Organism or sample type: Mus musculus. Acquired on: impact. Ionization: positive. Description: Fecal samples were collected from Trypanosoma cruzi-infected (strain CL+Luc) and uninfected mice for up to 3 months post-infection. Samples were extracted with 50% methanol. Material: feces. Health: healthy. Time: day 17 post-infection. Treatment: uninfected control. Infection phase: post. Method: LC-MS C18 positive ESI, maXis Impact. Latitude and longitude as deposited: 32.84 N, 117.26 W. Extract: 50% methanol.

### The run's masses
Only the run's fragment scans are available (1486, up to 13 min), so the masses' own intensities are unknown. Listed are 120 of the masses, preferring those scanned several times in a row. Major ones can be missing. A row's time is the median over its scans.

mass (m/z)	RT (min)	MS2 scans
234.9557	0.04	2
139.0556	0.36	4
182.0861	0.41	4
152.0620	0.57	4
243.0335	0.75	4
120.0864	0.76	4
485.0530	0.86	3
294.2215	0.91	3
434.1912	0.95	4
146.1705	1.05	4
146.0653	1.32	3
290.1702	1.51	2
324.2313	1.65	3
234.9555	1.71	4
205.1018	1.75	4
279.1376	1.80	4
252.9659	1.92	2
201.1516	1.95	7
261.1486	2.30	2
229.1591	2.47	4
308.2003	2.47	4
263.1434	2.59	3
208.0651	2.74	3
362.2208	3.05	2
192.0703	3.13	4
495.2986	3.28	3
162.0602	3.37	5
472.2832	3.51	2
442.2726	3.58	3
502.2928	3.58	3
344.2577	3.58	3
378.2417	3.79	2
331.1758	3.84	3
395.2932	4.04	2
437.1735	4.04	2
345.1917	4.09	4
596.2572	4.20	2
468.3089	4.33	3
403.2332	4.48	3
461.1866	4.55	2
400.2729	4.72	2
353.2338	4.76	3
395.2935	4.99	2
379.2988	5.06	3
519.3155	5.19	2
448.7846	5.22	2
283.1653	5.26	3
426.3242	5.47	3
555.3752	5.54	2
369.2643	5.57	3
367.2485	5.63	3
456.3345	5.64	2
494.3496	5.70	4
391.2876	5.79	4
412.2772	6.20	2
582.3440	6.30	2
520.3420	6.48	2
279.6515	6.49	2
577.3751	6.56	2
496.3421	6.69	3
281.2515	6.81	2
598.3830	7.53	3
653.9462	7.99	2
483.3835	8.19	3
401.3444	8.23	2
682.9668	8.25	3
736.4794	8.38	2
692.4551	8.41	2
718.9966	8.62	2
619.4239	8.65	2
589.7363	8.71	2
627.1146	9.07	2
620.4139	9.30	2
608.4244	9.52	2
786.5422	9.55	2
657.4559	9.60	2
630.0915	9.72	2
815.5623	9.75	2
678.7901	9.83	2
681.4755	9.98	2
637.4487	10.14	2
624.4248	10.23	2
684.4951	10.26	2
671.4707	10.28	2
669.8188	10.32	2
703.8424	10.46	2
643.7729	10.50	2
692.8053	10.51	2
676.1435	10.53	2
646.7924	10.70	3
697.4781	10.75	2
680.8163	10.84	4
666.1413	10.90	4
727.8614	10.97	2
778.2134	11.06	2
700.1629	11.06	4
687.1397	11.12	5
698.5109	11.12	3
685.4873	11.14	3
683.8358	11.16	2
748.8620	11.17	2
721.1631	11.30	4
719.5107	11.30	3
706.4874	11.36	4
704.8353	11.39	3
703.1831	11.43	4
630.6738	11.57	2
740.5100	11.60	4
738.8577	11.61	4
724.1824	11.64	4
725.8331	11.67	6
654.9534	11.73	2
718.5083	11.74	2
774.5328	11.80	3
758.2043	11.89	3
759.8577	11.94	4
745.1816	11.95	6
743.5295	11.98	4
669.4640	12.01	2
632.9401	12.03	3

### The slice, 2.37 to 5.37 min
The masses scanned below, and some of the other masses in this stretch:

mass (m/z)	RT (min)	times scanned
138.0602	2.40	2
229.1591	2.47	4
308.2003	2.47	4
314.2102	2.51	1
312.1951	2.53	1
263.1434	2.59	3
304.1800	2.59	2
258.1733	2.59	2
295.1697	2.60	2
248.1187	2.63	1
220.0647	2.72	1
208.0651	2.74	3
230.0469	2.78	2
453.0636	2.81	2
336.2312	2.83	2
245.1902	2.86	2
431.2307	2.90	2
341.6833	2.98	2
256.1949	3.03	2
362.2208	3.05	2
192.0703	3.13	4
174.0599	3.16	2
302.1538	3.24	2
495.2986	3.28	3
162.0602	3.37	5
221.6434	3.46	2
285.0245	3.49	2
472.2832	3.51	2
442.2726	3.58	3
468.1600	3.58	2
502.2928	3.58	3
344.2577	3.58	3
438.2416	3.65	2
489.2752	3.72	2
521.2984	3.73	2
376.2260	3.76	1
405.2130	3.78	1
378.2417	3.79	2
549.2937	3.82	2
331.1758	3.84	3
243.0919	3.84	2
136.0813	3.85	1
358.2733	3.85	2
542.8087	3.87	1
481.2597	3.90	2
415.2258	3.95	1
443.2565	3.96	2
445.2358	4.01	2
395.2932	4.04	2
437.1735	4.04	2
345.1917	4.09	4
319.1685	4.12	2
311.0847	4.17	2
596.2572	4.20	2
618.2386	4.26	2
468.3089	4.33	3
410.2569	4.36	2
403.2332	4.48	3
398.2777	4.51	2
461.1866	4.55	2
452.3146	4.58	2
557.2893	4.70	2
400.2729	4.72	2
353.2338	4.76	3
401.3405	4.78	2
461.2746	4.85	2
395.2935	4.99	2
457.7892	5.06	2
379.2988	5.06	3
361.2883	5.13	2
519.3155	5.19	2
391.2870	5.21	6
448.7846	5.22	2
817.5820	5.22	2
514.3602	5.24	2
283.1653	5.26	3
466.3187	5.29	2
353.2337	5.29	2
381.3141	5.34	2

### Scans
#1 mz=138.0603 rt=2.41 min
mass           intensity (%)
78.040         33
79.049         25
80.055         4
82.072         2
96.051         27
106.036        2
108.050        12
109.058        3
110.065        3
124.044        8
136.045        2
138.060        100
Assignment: Neutral losses: CH2O to 108.050, C2H2O to 96.051.

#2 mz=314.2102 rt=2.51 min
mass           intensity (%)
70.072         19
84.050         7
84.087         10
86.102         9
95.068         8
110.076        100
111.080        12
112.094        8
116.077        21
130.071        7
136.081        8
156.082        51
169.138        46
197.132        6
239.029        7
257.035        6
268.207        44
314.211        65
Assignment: Ion formula probably C15H28N3O4+. Some main peaks are unassigned, so the spectrum may be mixed.

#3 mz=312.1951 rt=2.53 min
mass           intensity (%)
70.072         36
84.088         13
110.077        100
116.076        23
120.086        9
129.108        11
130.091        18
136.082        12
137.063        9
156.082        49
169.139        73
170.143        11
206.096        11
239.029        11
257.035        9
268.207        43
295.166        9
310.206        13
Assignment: Neutral losses: CO2 to 268.207. Fragments with one fitting formula: 156.082 C11H10N+.

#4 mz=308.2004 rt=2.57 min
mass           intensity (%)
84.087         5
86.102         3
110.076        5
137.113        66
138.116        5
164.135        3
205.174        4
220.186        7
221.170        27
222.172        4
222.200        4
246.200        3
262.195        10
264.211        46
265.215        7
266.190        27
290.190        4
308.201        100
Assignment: Ion formula probably C16H26N3O3+. This scan alone may not settle the call.

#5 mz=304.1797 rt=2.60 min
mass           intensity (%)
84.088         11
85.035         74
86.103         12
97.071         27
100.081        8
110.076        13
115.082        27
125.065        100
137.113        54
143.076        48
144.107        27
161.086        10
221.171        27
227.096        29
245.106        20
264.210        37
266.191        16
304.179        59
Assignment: Composition C14H26NO6+; not identified further. Some main peaks are unassigned, so the spectrum may be mixed.

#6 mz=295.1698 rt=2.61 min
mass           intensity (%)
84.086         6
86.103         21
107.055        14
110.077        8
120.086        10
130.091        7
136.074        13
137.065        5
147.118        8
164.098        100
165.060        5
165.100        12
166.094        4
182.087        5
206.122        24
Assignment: Fragments with one fitting formula: 147.118 C11H15+. Formula candidates: C12H27N2O4S+, score 0.11.

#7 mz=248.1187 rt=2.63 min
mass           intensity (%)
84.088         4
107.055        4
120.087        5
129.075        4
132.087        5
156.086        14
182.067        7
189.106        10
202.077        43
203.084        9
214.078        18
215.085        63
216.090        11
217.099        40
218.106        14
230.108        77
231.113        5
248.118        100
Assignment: Neutral losses: H2O to 230.108, C2H6O to 202.077.

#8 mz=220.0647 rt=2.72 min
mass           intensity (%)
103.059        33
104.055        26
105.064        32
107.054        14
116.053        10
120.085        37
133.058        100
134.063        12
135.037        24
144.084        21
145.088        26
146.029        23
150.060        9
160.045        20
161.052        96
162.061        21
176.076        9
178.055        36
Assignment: Neutral losses: C2H2O to 178.055, C2H4O2 to 160.045. Formula candidates: C8H14NO4S+, score 0.84. The first would be C8H13NO4S as [M+H]+. Under C8H14NO4S+: fragments: 178.055 C6H12NO3S+, 176.076 C7H14NO2S+, 162.061 C6H12NO2S+, 160.045 C6H10NO2S+, 150.060 C5H12NO2S+, 145.088 C7H13O3+, 120.085 C5H14NS+, 116.053 C5H10NS+, 107.054 C4H11OS+, 104.055 C4H10NS+, 103.059 C5H11S+.

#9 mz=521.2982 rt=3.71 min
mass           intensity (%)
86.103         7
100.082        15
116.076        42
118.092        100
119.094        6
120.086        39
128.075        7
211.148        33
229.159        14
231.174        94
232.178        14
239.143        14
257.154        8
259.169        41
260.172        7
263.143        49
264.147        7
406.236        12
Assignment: Ion formula probably C26H41N4O7+.
Peak assignments: 406.236 = C21H32N3O5+; 257.154 = C17H21O2+; 239.143 = C17H19O+; 229.159 = C16H21O+; 211.148 = C16H19+

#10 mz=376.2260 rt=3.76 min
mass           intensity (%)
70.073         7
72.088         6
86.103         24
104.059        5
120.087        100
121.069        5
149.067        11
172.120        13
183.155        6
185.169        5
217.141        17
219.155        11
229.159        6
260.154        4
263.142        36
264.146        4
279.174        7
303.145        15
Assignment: Ion formula probably C20H30N3O4+. This scan alone may not settle the call. Some main peaks are unassigned, so the spectrum may be mixed.

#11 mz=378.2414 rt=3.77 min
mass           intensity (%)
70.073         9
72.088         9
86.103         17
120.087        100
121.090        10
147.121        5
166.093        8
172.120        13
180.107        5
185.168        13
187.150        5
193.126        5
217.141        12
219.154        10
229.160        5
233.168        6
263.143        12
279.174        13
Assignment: Composition C20H32N3O4+; not identified further. This scan alone may not settle the call. Some main peaks are unassigned, so the spectrum may be mixed.

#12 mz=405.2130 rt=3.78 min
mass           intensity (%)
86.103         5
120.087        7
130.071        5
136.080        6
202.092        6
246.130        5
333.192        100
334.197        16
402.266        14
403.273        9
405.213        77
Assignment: Ion C17H34NaO9+, likely [M+Na]+ of C17H34O9; structure open.
Ranked candidates for C17H34O9 [M+Na]+: CCOCCOCCOCCOCCOCCOCCOCCC(=O)O (24%); other (76%)

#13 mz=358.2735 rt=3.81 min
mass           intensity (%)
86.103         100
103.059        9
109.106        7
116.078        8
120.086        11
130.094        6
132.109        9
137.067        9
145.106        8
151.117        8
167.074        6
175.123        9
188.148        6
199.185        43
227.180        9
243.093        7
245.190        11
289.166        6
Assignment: Ion formula probably C18H36N3O4+. This scan alone may not settle the call. Some main peaks are unassigned, so the spectrum may be mixed.

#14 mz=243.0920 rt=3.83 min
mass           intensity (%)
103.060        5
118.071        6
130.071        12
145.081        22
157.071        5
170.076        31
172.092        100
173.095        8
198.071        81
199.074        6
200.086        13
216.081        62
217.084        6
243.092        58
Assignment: Ion formula probably C17H11N2+. May be an in-source fragment. Some main peaks are unassigned, so the spectrum may be mixed.

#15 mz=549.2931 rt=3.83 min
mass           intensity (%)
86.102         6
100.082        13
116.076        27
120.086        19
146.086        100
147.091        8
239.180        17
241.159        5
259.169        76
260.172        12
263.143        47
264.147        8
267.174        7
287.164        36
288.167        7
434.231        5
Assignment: Ion formula probably C27H41N4O8+.
Peak assignments: 434.231 = C22H32N3O6+; 239.180 = C18H23+

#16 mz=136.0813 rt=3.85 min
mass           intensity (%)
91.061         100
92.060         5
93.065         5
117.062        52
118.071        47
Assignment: Neutral losses: H2O to 118.071, CH3NO to 91.061.

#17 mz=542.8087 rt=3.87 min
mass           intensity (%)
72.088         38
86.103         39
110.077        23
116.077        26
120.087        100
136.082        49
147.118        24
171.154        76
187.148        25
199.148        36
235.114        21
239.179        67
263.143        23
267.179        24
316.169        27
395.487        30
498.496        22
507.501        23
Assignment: Fragments with one fitting formula: 147.118 C11H15+.

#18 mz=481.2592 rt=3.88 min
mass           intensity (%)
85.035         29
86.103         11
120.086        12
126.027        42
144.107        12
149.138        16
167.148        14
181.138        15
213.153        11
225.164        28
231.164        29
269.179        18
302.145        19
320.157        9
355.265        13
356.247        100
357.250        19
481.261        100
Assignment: Ion C21H41N2O8S+, likely [M+H]+ of C21H40N2O8S; structure open. This scan alone may not settle the call.
Ranked candidates for C21H40N2O8S [M+H]+: C[N+](C)(C)CC(CC(=O)[O-])OC(=O)CCCCCCCCCCC(=O)NCCS(=O)(=O)O (in silico) (18%); other (82%)
Peak assignments: 481.261 = C21H41N2O8S+ (precursor); 356.247 = C19H34NO5+; 320.157 = C14H26NO5S+; 302.145 = C14H24NO4S+; 225.164 = C17H21+; 120.086 = C5H14NS+

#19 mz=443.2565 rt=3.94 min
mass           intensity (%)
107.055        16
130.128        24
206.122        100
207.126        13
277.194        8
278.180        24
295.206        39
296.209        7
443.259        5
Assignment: Ion formula probably C25H35N2O5+. This scan alone may not settle the call. Some main peaks are unassigned, so the spectrum may be mixed.

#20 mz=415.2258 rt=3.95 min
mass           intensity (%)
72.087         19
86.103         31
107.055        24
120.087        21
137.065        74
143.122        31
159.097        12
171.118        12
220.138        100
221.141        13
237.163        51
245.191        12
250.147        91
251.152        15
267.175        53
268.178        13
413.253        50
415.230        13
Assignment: Ion C23H31N2O5+, likely [M+H]+ of C23H30N2O5; structure open. Some main peaks are unassigned, so the spectrum may be mixed.

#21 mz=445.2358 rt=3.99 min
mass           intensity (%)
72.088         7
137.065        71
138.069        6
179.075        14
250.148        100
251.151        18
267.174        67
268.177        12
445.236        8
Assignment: Tentatively JBIR-94, COc1cc(CCC(=O)NCCCCNC(=O)CCc2ccc(O)c(OC)c2)ccc1O (C24H32N2O6, [M+H]+). Likely class: Phenols.
Ranked candidates for C24H32N2O6 [M+H]+: JBIR-94, COc1cc(CCC(=O)NCCCCNC(=O)CCc2ccc(O)c(OC)c2)ccc1O (67%); other (33%)

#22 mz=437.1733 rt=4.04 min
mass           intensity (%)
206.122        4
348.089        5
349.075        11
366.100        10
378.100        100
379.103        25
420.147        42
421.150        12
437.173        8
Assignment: Neutral losses: NH3 to 420.147, C3H9N to 378.100. Formula candidates: C16H29N4O8S+, score 0.18.

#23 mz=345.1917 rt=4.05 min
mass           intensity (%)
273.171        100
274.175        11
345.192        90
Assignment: Ion C15H30NaO7+, likely [M+Na]+ of C15H30O7; structure open. This scan alone may not settle the call.
Ranked candidates for C15H30O7 [M+Na]+: CCCCOCCOCCOCCOCCOCCC(=O)O (39%); other (61%)

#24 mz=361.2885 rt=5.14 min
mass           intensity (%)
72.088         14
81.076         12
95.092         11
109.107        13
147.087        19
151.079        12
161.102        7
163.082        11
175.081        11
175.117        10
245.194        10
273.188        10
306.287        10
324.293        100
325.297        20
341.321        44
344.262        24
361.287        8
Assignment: Ion formula probably C22H37N2O2+. This scan alone may not settle the call. Some main peaks are unassigned, so the spectrum may be mixed.

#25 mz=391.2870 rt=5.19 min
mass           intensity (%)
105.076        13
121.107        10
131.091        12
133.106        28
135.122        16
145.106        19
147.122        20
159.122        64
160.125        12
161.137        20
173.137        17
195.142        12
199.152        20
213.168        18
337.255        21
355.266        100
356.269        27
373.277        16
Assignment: Composition C24H39O4+; not identified further. This scan alone may not settle the call. Some main peaks are unassigned, so the spectrum may be mixed.

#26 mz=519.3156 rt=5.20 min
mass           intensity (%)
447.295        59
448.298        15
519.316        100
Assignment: Ion C24H48NaO10+, likely [M+Na]+ of C24H48O10; structure open. Likely class: Carboxylic acids and derivatives.
Ranked candidates for C24H48O10 [M+Na]+: CC(O)COC(C)COC(C)COC(C)COC(C)COC(C)COC(C)COCCC(=O)O (22%); CC(O)COC(C)COC(C)COC(C)COC(C)COC(C)COC(C)COC(C)C(=O)O (in silico) (4%); CCCCCCCOCCOCCOCCOCCOCCOCCOCCOCCC(=O)O (3%); CC(CO)OCC(C)OCC(C)OCC(C)OCC(C)OCC(C)OCC(C)OCCC(=O)O (in silico) (3%); other (68%)

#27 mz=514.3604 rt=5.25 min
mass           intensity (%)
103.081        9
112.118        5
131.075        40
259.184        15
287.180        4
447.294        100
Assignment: Comes out with scan 26, and the two masses fit one molecule, C24H48O10, as [M+Na]+ there and [M+NH4]+ here. That would make the ion C24H52NO10+.
Ranked candidates for C24H48O10 [M+NH4]+: CC(O)COC(C)COC(C)COC(C)COC(C)COC(C)COC(C)COC(C)C(=O)O (in silico) (13%); other (87%)
Peak assignments: 447.294 = C23H43O8+

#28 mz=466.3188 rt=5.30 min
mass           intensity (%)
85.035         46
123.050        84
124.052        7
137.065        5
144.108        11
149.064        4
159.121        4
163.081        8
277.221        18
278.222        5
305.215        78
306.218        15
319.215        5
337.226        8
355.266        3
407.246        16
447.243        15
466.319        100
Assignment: Composition C26H44NO6+; not identified further.

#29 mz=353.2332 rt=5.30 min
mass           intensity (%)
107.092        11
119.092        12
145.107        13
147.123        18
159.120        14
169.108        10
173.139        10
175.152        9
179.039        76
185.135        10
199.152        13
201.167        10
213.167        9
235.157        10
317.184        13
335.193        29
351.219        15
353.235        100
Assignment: Ion formula probably C20H33O5+. This scan alone may not settle the call. Some main peaks are unassigned, so the spectrum may be mixed.

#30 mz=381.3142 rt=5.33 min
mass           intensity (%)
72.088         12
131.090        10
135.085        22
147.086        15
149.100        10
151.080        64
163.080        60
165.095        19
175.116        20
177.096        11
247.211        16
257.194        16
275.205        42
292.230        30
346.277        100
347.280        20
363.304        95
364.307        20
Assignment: Ion formula probably C22H41N2O3+. This scan alone may not settle the call. Some main peaks are unassigned, so the spectrum may be mixed.

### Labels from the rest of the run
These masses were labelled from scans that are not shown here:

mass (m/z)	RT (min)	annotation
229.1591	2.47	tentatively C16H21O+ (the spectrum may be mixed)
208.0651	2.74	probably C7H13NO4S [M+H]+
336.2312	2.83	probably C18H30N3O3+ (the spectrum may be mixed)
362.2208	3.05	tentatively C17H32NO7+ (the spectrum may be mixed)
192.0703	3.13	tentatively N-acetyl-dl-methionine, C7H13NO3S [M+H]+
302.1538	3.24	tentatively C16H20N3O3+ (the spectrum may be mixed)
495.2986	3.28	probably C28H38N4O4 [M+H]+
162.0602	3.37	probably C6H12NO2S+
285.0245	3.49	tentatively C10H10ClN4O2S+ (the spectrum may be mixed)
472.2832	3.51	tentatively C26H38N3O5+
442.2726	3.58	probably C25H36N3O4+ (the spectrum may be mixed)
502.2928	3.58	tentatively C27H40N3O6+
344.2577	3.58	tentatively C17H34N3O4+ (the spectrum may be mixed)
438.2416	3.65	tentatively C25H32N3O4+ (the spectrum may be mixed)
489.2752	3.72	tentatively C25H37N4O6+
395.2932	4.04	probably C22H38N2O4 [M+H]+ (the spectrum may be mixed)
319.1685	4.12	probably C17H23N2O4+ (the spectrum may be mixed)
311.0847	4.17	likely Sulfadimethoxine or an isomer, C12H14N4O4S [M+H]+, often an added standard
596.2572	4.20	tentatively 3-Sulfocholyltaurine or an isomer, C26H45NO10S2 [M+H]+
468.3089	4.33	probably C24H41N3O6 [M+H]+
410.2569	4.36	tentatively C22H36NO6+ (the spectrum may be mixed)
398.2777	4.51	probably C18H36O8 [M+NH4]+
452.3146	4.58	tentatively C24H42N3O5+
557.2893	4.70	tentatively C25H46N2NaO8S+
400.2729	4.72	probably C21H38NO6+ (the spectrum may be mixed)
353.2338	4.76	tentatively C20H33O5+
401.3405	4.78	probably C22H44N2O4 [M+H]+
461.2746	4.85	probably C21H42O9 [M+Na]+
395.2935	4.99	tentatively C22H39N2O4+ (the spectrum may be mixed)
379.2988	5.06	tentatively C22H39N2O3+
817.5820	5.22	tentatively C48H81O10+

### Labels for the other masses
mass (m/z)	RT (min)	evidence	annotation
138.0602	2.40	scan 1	unknown
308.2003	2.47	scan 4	tentatively C16H26N3O3+
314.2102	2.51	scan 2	tentatively C15H28N3O4+ (the spectrum may be mixed)
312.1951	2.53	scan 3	unknown
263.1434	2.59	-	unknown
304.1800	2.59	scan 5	probably C14H26NO6+ (the spectrum may be mixed)
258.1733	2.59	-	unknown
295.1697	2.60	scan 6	unknown
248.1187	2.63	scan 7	unknown
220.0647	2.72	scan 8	unknown
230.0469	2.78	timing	probably [M+Na]+ of the molecule that gives 208.0651 (C7H13NO4S)
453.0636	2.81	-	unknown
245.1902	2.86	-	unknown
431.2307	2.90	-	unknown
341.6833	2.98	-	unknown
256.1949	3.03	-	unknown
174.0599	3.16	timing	probably [M+H-H2O]+ of the molecule that gives 192.0703 (tentatively N-acetyl-dl-methionine)
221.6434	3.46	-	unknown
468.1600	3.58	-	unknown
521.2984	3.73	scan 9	tentatively C26H41N4O7+
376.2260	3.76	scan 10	tentatively C20H30N3O4+ (the spectrum may be mixed)
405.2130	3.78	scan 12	probably C17H34O9 [M+Na]+
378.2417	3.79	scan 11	probably C20H32N3O4+ (the spectrum may be mixed)
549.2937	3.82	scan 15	tentatively C27H41N4O8+
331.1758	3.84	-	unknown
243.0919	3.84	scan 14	tentatively C17H11N2+ (the spectrum may be mixed)
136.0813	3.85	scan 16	unknown
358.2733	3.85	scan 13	tentatively C18H36N3O4+ (the spectrum may be mixed)
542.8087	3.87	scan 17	unknown
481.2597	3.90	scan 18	probably C21H40N2O8S [M+H]+
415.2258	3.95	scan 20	probably C23H30N2O5 [M+H]+ (the spectrum may be mixed)
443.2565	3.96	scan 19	tentatively C25H35N2O5+ (the spectrum may be mixed)
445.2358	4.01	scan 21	tentatively JBIR-94, C24H32N2O6 [M+H]+
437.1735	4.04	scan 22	unknown
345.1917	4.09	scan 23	probably C15H30O7 [M+Na]+
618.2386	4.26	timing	probably [M+Na]+ of the molecule that gives 596.2572 (tentatively 3-Sulfocholyltaurine or an isomer)
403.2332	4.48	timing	probably [M+Na]+ of the molecule that gives 398.2777 (C18H36O8)
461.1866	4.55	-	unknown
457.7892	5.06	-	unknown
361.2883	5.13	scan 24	tentatively C22H37N2O2+ (the spectrum may be mixed)
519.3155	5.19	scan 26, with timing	probably [M+Na]+ of the molecule that gives 514.3602 (C24H48O10)
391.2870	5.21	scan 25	probably C24H39O4+ (the spectrum may be mixed)
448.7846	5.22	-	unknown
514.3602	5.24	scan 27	probably C24H48O10 [M+NH4]+
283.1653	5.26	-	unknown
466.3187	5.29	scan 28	probably C26H44NO6+
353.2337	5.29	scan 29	tentatively C20H33O5+ (the spectrum may be mixed)
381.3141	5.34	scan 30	tentatively C22H41N2O3+ (the spectrum may be mixed)

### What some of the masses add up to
- At 2.74 min, 2 masses probably come from one molecule, C7H13NO4S: 208.0651 [M+H]+ and 230.0469 [M+Na]+.
- At 3.13 min, 2 masses probably come from one molecule, tentatively N-acetyl-dl-methionine (C7H13NO3S): 192.0703 [M+H]+ and 174.0599 [M+H-H2O]+.
- At 4.20 min, 2 masses probably come from one molecule, tentatively 3-Sulfocholyltaurine or an isomer (C26H45NO10S2): 596.2572 [M+H]+ and 618.2386 [M+Na]+.
- At 4.51 min, 2 masses probably come from one molecule, C18H36O8: 398.2777 [M+NH4]+ and 403.2332 [M+Na]+.
- At 5.24 min, 2 masses probably come from one molecule, C24H48O10: 514.3602 [M+NH4]+ and 519.3155 [M+Na]+.